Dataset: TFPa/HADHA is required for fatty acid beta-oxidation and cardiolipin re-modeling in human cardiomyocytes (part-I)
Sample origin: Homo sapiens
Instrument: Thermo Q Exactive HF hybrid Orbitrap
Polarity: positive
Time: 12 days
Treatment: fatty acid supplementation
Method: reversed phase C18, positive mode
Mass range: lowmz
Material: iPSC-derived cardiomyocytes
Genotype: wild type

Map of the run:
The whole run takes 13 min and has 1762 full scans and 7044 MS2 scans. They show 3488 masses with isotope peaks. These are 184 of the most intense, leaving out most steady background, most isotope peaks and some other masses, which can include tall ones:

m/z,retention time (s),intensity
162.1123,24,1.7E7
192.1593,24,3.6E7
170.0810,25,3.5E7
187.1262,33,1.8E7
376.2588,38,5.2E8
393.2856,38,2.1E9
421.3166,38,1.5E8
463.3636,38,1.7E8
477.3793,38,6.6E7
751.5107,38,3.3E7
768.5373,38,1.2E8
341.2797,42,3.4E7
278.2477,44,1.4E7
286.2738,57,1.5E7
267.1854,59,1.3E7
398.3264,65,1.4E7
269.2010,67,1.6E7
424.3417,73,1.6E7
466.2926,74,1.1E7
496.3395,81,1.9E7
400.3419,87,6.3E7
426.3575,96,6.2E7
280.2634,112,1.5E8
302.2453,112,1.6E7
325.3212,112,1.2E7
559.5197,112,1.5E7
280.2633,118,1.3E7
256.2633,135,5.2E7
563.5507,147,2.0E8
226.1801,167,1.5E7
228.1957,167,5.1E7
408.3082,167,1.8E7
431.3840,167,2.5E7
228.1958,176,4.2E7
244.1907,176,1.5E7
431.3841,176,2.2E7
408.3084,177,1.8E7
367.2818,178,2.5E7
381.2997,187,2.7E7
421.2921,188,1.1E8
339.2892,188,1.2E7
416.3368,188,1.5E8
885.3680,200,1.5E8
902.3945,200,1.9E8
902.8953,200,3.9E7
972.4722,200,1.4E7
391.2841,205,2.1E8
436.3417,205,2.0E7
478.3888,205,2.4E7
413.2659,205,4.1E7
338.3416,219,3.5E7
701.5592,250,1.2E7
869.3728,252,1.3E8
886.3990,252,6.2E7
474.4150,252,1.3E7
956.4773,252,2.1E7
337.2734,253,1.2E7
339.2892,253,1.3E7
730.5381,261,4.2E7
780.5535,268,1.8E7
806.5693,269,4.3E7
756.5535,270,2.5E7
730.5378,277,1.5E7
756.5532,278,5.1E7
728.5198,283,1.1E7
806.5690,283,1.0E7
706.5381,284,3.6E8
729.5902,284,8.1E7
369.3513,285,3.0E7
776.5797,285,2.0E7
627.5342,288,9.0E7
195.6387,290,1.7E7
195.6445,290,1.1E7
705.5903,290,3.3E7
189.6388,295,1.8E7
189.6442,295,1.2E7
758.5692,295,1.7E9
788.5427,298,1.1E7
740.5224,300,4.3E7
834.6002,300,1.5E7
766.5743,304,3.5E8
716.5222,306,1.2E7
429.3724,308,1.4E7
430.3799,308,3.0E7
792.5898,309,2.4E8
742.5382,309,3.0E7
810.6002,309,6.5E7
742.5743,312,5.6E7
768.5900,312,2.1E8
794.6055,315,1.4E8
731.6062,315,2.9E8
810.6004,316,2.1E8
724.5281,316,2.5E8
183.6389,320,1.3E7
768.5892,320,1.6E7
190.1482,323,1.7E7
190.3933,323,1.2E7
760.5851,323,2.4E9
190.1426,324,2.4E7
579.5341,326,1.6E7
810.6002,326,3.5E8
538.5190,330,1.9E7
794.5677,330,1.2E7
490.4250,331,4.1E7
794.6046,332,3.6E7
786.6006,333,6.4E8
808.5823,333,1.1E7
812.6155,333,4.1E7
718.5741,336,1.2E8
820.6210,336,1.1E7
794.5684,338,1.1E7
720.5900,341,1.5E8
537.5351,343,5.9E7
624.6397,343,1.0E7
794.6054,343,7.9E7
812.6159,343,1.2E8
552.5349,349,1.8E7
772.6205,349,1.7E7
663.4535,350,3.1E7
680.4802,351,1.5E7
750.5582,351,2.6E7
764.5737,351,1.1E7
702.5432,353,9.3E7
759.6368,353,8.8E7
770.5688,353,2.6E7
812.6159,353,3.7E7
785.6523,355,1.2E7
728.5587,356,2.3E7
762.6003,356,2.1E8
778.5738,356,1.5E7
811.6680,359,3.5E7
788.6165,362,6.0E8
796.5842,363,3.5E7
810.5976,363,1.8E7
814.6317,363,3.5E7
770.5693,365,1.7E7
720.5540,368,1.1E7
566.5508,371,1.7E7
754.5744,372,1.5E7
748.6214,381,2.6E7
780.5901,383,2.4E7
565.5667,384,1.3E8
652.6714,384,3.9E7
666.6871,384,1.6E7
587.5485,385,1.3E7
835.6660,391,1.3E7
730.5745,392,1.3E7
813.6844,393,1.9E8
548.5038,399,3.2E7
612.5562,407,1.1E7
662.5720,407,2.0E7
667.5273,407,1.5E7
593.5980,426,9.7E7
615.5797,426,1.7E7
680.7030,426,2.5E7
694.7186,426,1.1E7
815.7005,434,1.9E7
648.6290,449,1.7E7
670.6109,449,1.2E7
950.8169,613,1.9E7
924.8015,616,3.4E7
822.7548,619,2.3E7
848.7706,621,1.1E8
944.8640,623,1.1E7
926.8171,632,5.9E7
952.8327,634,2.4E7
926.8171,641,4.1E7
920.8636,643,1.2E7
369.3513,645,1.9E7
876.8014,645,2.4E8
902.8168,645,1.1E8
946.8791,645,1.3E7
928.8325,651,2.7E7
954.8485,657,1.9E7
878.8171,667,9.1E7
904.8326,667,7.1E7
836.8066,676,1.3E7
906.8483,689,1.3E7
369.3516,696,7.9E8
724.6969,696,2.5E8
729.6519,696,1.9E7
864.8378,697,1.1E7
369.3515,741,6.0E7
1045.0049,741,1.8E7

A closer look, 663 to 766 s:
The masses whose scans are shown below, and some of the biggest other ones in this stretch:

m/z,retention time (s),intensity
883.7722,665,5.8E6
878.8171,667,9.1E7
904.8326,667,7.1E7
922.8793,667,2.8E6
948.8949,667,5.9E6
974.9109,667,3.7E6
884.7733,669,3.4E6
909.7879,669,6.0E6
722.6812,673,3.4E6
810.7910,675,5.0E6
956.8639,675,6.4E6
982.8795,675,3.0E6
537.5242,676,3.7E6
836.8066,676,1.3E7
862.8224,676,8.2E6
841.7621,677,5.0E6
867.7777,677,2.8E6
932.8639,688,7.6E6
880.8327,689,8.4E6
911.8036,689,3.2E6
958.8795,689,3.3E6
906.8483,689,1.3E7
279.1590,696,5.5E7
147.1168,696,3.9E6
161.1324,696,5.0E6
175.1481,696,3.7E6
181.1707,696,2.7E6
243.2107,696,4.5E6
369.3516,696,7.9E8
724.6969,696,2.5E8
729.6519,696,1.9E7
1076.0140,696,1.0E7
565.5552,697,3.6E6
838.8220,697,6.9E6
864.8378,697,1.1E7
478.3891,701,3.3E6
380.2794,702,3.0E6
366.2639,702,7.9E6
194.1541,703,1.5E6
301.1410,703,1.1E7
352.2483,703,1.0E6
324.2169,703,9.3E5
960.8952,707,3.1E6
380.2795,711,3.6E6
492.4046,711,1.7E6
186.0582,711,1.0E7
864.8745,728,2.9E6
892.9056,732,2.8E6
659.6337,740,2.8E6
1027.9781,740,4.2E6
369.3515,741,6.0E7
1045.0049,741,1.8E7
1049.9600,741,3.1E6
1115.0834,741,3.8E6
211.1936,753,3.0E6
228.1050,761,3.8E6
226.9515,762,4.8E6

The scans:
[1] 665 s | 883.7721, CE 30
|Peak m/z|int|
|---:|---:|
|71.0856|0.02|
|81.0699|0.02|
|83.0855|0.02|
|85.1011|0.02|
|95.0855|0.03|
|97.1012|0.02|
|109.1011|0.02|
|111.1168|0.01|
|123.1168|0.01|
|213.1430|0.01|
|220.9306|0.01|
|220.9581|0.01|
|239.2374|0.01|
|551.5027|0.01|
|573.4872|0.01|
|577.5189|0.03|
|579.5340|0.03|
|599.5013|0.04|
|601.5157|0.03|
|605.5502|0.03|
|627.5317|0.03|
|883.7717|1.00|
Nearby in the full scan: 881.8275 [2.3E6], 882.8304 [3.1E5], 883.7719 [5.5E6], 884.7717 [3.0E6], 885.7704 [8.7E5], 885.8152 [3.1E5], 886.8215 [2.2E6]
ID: Likely formula C55H104O6 ([M+Na]+, ion C55H104NaO6+). Likely class: Glycerolipids.
Fragment ions:
- 71.0856 C5H11+
- 81.0699 C6H9+
- 83.0855 C6H11+
- 85.1011 C6H13+
- 95.0855 C7H11+
- 97.1012 C7H13+
- 109.1011 C8H13+
- 111.1168 C8H15+
- 123.1168 C9H15+
- 239.2374 C16H31O+
- 551.5027 C35H67O4+
- 573.4872 C37H65O4+
- 577.5189 C37H69O4+
- 579.5340 C37H71O4+
- 599.5013 C37H68NaO4+
- 601.5157 C37H70NaO4+
- 605.5502 C39H73O4+
- 627.5317 C39H72NaO4+
- 883.7717 C55H104NaO6+ precursor

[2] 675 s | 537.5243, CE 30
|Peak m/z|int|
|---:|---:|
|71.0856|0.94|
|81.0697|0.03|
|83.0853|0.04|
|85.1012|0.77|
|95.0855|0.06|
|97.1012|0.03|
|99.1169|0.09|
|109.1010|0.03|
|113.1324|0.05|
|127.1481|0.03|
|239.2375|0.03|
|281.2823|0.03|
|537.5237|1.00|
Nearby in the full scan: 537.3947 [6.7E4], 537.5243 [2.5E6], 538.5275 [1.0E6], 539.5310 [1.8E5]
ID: Formula only (level 4): ion C35H69O3+; adduct uncertain.
Fragment ions:
- 71.0856 C5H11+
- 83.0853 C6H11+
- 85.1012 C6H13+
- 95.0855 C7H11+
- 99.1169 C7H15+
- 113.1324 C8H17+
- 537.5237 C35H69O3+ precursor

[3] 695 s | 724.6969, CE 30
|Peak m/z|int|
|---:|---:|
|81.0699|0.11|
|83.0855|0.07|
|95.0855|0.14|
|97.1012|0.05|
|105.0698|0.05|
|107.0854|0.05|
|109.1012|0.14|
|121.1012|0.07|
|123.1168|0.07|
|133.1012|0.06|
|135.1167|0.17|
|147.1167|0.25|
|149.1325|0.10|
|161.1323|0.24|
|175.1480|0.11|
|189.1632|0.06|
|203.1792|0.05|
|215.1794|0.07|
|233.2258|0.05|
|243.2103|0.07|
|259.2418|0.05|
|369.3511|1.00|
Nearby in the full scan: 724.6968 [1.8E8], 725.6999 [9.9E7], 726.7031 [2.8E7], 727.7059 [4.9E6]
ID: cholesteryl ester; CE 22:1; C49H86O2; [M+NH4]+.
Fragment ions:
- 81.0699 C6H9+
- 83.0855 C6H11+
- 95.0855 C7H11+
- 97.1012 C7H13+
- 105.0698 C8H9+
- 107.0854 C8H11+
- 109.1012 C8H13+
- 121.1012 C9H13+
- 123.1168 C9H15+
- 133.1012 C10H13+
- 135.1167 C10H15+
- 147.1167 C11H15+
- 149.1325 C11H17+
- 161.1323 C12H17+
- 175.1480 C13H19+
- 189.1632 C14H21+
- 203.1792 C15H23+
- 215.1794 C16H23+
- 233.2258 C17H29+
- 243.2103 C18H27+
- 259.2418 C19H31+
- 369.3511 C27H45+

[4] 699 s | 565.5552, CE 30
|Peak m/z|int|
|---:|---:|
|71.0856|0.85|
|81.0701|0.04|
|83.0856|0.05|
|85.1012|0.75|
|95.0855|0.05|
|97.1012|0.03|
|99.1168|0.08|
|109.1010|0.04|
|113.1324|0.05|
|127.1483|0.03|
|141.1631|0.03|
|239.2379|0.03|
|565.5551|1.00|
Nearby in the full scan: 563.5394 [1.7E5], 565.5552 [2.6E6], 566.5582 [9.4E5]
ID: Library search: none. Tentative formulas, best first: C37H73O3+ 0.89. If right, neutral C37H72O3, [M+H]+. If C37H73O3+: peaks explained: 113.1324 C8H17+, 109.1010 C8H13+, 99.1168 C7H15+, 95.0855 C7H11+, 85.1012 C6H13+, 83.0856 C6H11+, 81.0701 C6H9+, 71.0856 C5H11+.

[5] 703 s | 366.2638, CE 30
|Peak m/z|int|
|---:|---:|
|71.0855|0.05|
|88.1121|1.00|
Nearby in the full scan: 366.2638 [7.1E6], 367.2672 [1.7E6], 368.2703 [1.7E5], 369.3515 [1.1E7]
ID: Tentative composition C21H36NO4+.
Fragment ions:
- 71.0855 C5H11+
- 88.1121 C5H14N+

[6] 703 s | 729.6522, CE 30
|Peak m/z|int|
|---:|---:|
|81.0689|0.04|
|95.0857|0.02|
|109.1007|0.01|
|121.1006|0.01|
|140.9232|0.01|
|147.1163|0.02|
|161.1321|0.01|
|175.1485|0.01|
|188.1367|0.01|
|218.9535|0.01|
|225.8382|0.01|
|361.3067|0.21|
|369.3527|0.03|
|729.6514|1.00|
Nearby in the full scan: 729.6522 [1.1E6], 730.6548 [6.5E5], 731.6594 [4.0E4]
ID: Elutes with scan 3, and the two masses fit one molecule, C49H86O2, as [M+NH4]+ there and [M+Na]+ here. A weak lead: CE 22:1, C49H86O2, [M+Na]+.
Fragment ions:
- 81.0689 C6H9+
- 95.0857 C7H11+
- 109.1007 C8H13+
- 121.1006 C9H13+
- 147.1163 C11H15+
- 161.1321 C12H17+
- 175.1485 C13H19+
- 361.3067 C22H42NaO2+
- 729.6514 C49H86NaO2+ precursor

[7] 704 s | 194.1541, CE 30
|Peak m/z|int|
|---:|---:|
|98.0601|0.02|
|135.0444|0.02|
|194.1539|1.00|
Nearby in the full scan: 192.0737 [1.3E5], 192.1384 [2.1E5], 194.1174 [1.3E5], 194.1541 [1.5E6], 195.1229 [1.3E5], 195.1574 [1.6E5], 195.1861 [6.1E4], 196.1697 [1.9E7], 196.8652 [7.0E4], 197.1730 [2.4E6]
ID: Tentative composition C12H20NO+. This scan alone may not settle the call.

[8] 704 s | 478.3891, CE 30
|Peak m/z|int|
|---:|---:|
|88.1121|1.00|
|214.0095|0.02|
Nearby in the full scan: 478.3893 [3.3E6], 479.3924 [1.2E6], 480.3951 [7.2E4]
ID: Tentative composition C29H52NO4+.
Fragment ions:
- 88.1121 C5H14N+

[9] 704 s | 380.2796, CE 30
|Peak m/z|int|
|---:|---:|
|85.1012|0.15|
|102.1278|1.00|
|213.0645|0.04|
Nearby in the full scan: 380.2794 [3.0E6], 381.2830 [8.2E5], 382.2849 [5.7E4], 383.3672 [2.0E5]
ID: Tentative composition C22H38NO4+.
Fragment ions:
- 85.1012 C6H13+
- 102.1278 C6H16N+

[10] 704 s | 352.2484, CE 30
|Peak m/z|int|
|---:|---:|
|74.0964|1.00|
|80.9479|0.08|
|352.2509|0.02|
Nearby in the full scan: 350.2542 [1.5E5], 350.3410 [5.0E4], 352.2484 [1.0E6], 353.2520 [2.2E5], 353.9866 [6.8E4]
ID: Tentative composition C20H34NO4+.
Fragment ions:
- 74.0964 C4H12N+
- 352.2509 C20H34NO4+ precursor

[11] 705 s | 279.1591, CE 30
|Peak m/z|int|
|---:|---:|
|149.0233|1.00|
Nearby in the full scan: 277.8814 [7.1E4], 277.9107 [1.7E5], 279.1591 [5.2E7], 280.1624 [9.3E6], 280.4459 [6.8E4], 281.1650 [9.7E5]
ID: [M+H]+ of C16H22O4; a weak lead is Dibutyl phthalate, CCCCOC(=O)c1ccccc1C(=O)OCCCC or something close to it. Likely class: Benzene and substituted derivatives.
Fragment ions:
- 149.0233 C8H5O3+
Candidates for C16H22O4 [M+H]+, with the chance of each:
- Dibutyl phthalate, CCCCOC(=O)c1ccccc1C(=O)OCCCC 0.44
- Diisobutyl phthalate, CC(C)COC(=O)c1ccccc1C(=O)OCC(C)C 0.05
- Octyl hydrogen phthalate, CCCCCCCCOC(=O)c1ccccc1C(=O)O 0.05
- other 0.46

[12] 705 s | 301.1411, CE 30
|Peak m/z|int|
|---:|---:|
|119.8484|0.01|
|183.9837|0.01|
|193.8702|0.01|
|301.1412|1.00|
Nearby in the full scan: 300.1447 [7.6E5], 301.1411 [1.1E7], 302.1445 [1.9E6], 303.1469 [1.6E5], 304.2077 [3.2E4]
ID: Composition C16H22NaO4+; not identified further. This ion alone may not settle the call.

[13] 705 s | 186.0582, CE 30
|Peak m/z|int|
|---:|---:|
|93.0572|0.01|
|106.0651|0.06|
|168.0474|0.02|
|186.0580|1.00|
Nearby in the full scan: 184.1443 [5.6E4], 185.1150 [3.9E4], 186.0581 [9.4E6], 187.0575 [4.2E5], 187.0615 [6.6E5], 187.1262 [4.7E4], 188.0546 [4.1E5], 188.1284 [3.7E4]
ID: Tentative composition C8H12NO2S+. This spectrum alone may not be enough to confirm it.
Fragment ions:
- 93.0572 C6H7N+•
- 106.0651 C7H8N+ loss of CH4O2S
- 168.0474 C8H10NOS+ loss of H2O
- 186.0580 C8H12NO2S+ precursor

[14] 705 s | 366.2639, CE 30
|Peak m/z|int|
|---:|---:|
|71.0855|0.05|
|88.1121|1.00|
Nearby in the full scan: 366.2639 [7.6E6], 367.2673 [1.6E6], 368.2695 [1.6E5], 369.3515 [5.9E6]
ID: Tentative composition C21H36NO4+.
Fragment ions:
- 71.0855 C5H11+
- 88.1121 C5H14N+

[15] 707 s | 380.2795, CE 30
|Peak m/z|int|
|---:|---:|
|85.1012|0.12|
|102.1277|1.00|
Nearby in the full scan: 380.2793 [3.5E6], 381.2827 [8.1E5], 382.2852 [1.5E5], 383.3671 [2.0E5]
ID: Tentative composition C22H38NO4+.
Fragment ions:
- 85.1012 C6H13+
- 102.1277 C6H16N+

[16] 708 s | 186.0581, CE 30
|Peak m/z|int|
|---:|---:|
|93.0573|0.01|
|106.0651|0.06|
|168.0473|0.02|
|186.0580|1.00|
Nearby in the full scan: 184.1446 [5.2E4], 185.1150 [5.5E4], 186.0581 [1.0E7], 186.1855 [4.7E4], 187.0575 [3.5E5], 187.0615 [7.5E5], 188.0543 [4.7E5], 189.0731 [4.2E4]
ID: Tentative composition C8H12NO2S+. This spectrum alone may not be enough to confirm it.
Fragment ions:
- 93.0573 C6H7N+•
- 106.0651 C7H8N+ loss of CH4O2S
- 168.0473 C8H10NOS+ loss of H2O
- 186.0580 C8H12NO2S+ precursor

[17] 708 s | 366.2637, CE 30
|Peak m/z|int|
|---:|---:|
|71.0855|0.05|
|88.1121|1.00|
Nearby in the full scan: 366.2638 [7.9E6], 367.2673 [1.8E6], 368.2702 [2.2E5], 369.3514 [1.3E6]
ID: Tentative composition C21H36NO4+.
Fragment ions:
- 71.0855 C5H11+
- 88.1121 C5H14N+

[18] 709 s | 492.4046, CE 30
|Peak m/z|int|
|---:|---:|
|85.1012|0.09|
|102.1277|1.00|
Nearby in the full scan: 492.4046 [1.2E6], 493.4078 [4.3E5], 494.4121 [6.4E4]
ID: Tentative composition C30H54NO4+.
Fragment ions:
- 85.1012 C6H13+
- 102.1277 C6H16N+

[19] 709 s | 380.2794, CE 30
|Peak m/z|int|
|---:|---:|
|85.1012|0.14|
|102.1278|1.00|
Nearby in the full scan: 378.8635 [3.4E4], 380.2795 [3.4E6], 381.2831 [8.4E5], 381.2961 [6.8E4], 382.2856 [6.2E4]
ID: Tentative composition C22H38NO4+.
Fragment ions:
- 85.1012 C6H13+
- 102.1278 C6H16N+

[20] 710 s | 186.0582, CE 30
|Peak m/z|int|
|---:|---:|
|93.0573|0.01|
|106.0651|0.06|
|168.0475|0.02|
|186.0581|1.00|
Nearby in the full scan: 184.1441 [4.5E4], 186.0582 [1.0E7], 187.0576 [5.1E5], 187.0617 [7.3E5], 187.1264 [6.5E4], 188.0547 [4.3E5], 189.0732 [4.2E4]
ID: Tentative composition C8H12NO2S+. This spectrum alone may not be enough to confirm it.
Fragment ions:
- 93.0573 C6H7N+•
- 106.0651 C7H8N+ loss of CH4O2S
- 168.0475 C8H10NOS+ loss of H2O
- 186.0581 C8H12NO2S+ precursor

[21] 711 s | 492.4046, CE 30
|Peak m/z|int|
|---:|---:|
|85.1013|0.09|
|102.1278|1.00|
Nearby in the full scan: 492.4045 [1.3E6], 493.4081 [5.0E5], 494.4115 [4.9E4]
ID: Tentative composition C30H54NO4+.
Fragment ions:
- 85.1013 C6H13+
- 102.1278 C6H16N+

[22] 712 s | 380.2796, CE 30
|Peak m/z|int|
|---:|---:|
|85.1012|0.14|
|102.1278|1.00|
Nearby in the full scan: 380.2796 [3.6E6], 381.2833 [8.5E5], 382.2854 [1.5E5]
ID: Tentative composition C22H38NO4+.
Fragment ions:
- 85.1012 C6H13+
- 102.1278 C6H16N+

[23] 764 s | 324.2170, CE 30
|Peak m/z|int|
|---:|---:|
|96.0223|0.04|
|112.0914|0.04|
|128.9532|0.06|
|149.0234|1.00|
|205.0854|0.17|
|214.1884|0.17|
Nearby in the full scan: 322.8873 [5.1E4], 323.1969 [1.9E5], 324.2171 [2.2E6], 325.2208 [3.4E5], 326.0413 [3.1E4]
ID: Likely Dipentyl phthalate, CCCCCOC(=O)c1ccccc1C(=O)OCCCCC or a close isomer (C18H26O4, [M+NH4]+). Likely class: Benzene and substituted derivatives.
Fragment ions:
- 149.0234 C8H5O3+

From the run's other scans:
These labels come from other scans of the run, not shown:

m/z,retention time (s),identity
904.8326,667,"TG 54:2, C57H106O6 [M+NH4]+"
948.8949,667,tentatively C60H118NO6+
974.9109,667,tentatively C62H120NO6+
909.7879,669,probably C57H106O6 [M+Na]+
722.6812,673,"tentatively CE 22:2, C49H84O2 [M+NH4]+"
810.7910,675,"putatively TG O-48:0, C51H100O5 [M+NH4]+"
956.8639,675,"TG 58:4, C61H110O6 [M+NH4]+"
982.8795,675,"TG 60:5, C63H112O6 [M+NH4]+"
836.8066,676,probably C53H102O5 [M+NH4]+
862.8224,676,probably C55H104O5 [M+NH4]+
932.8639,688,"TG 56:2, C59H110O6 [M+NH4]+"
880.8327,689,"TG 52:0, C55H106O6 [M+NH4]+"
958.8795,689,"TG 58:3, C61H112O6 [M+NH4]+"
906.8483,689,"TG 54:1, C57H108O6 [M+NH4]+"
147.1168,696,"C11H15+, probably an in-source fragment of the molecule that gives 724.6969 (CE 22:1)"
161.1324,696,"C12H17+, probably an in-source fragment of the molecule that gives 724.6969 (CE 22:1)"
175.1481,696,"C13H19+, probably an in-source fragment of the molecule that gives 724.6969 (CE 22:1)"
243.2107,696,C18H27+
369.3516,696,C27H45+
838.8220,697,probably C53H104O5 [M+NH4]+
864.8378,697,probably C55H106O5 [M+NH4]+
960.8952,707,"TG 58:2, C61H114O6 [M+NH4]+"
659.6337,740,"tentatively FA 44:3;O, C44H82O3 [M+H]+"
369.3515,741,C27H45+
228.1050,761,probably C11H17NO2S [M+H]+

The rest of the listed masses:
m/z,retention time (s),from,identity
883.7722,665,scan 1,probably C55H104O6 [M+Na]+
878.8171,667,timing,probably [M+NH4]+ of the molecule that gives 883.7722 (C55H104O6)
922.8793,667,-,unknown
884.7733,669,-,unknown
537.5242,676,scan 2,C35H69O3+
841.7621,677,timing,probably [M+Na]+ of the molecule that gives 836.8066 (C53H102O5)
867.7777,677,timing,probably [M+Na]+ of the molecule that gives 862.8224 (C55H104O5)
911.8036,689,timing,probably [M+Na]+ of the molecule that gives 906.8483 (TG 54:1)
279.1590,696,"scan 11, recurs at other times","tentatively Dibutyl phthalate or an isomer, C16H22O4 [M+H]+, usually a lab contaminant (perhaps background, or a peak's tail)"
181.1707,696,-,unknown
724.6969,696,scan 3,"CE 22:1, C49H86O2 [M+NH4]+"
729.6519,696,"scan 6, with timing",probably [M+Na]+ of the molecule that gives 724.6969 (CE 22:1)
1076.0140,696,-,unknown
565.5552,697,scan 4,unknown
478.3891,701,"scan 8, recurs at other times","tentatively C29H52NO4+ (perhaps background, or a peak's tail)"
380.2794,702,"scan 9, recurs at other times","tentatively C22H38NO4+ (perhaps background, or a peak's tail)"
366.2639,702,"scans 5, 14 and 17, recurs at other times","tentatively C21H36NO4+ (perhaps background, or a peak's tail)"
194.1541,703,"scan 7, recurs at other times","tentatively C12H20NO+ (perhaps background, or a peak's tail)"
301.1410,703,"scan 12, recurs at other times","probably C16H22NaO4+ (perhaps background, or a peak's tail)"
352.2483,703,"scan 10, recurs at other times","tentatively C20H34NO4+ (perhaps background, or a peak's tail)"
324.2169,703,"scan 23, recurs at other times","likely Dipentyl phthalate or an isomer, C18H26O4 [M+NH4]+, usually a lab contaminant (perhaps background, or a peak's tail)"
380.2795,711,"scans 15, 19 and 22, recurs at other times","tentatively C22H38NO4+ (perhaps background, or a peak's tail)"
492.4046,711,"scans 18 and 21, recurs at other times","tentatively C30H54NO4+ (perhaps background, or a peak's tail)"
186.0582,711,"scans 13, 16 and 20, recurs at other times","tentatively C8H12NO2S+ (perhaps background, or a peak's tail)"
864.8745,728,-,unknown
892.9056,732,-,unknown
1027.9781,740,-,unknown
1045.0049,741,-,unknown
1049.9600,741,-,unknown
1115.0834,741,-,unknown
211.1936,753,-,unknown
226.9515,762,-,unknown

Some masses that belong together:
- At 665 s, 2 masses probably come from one molecule, C55H104O6: 883.7722 [M+Na]+ and 878.8171 [M+NH4]+.
- At 676 s, 2 masses probably come from one molecule, C53H102O5: 836.8066 [M+NH4]+ and 841.7621 [M+Na]+.
- At 676 s, 2 masses probably come from one molecule, C55H104O5: 862.8224 [M+NH4]+ and 867.7777 [M+Na]+.
- At 689 s, 2 masses probably come from one molecule, TG 54:1 (C57H108O6): 906.8483 [M+NH4]+ and 911.8036 [M+Na]+.
- At 696 s, 5 masses probably come from one molecule, CE 22:1 (C49H86O2): 724.6969 [M+NH4]+, 729.6519 [M+Na]+, 147.1168 fragment, 161.1324 fragment and 175.1481 fragment.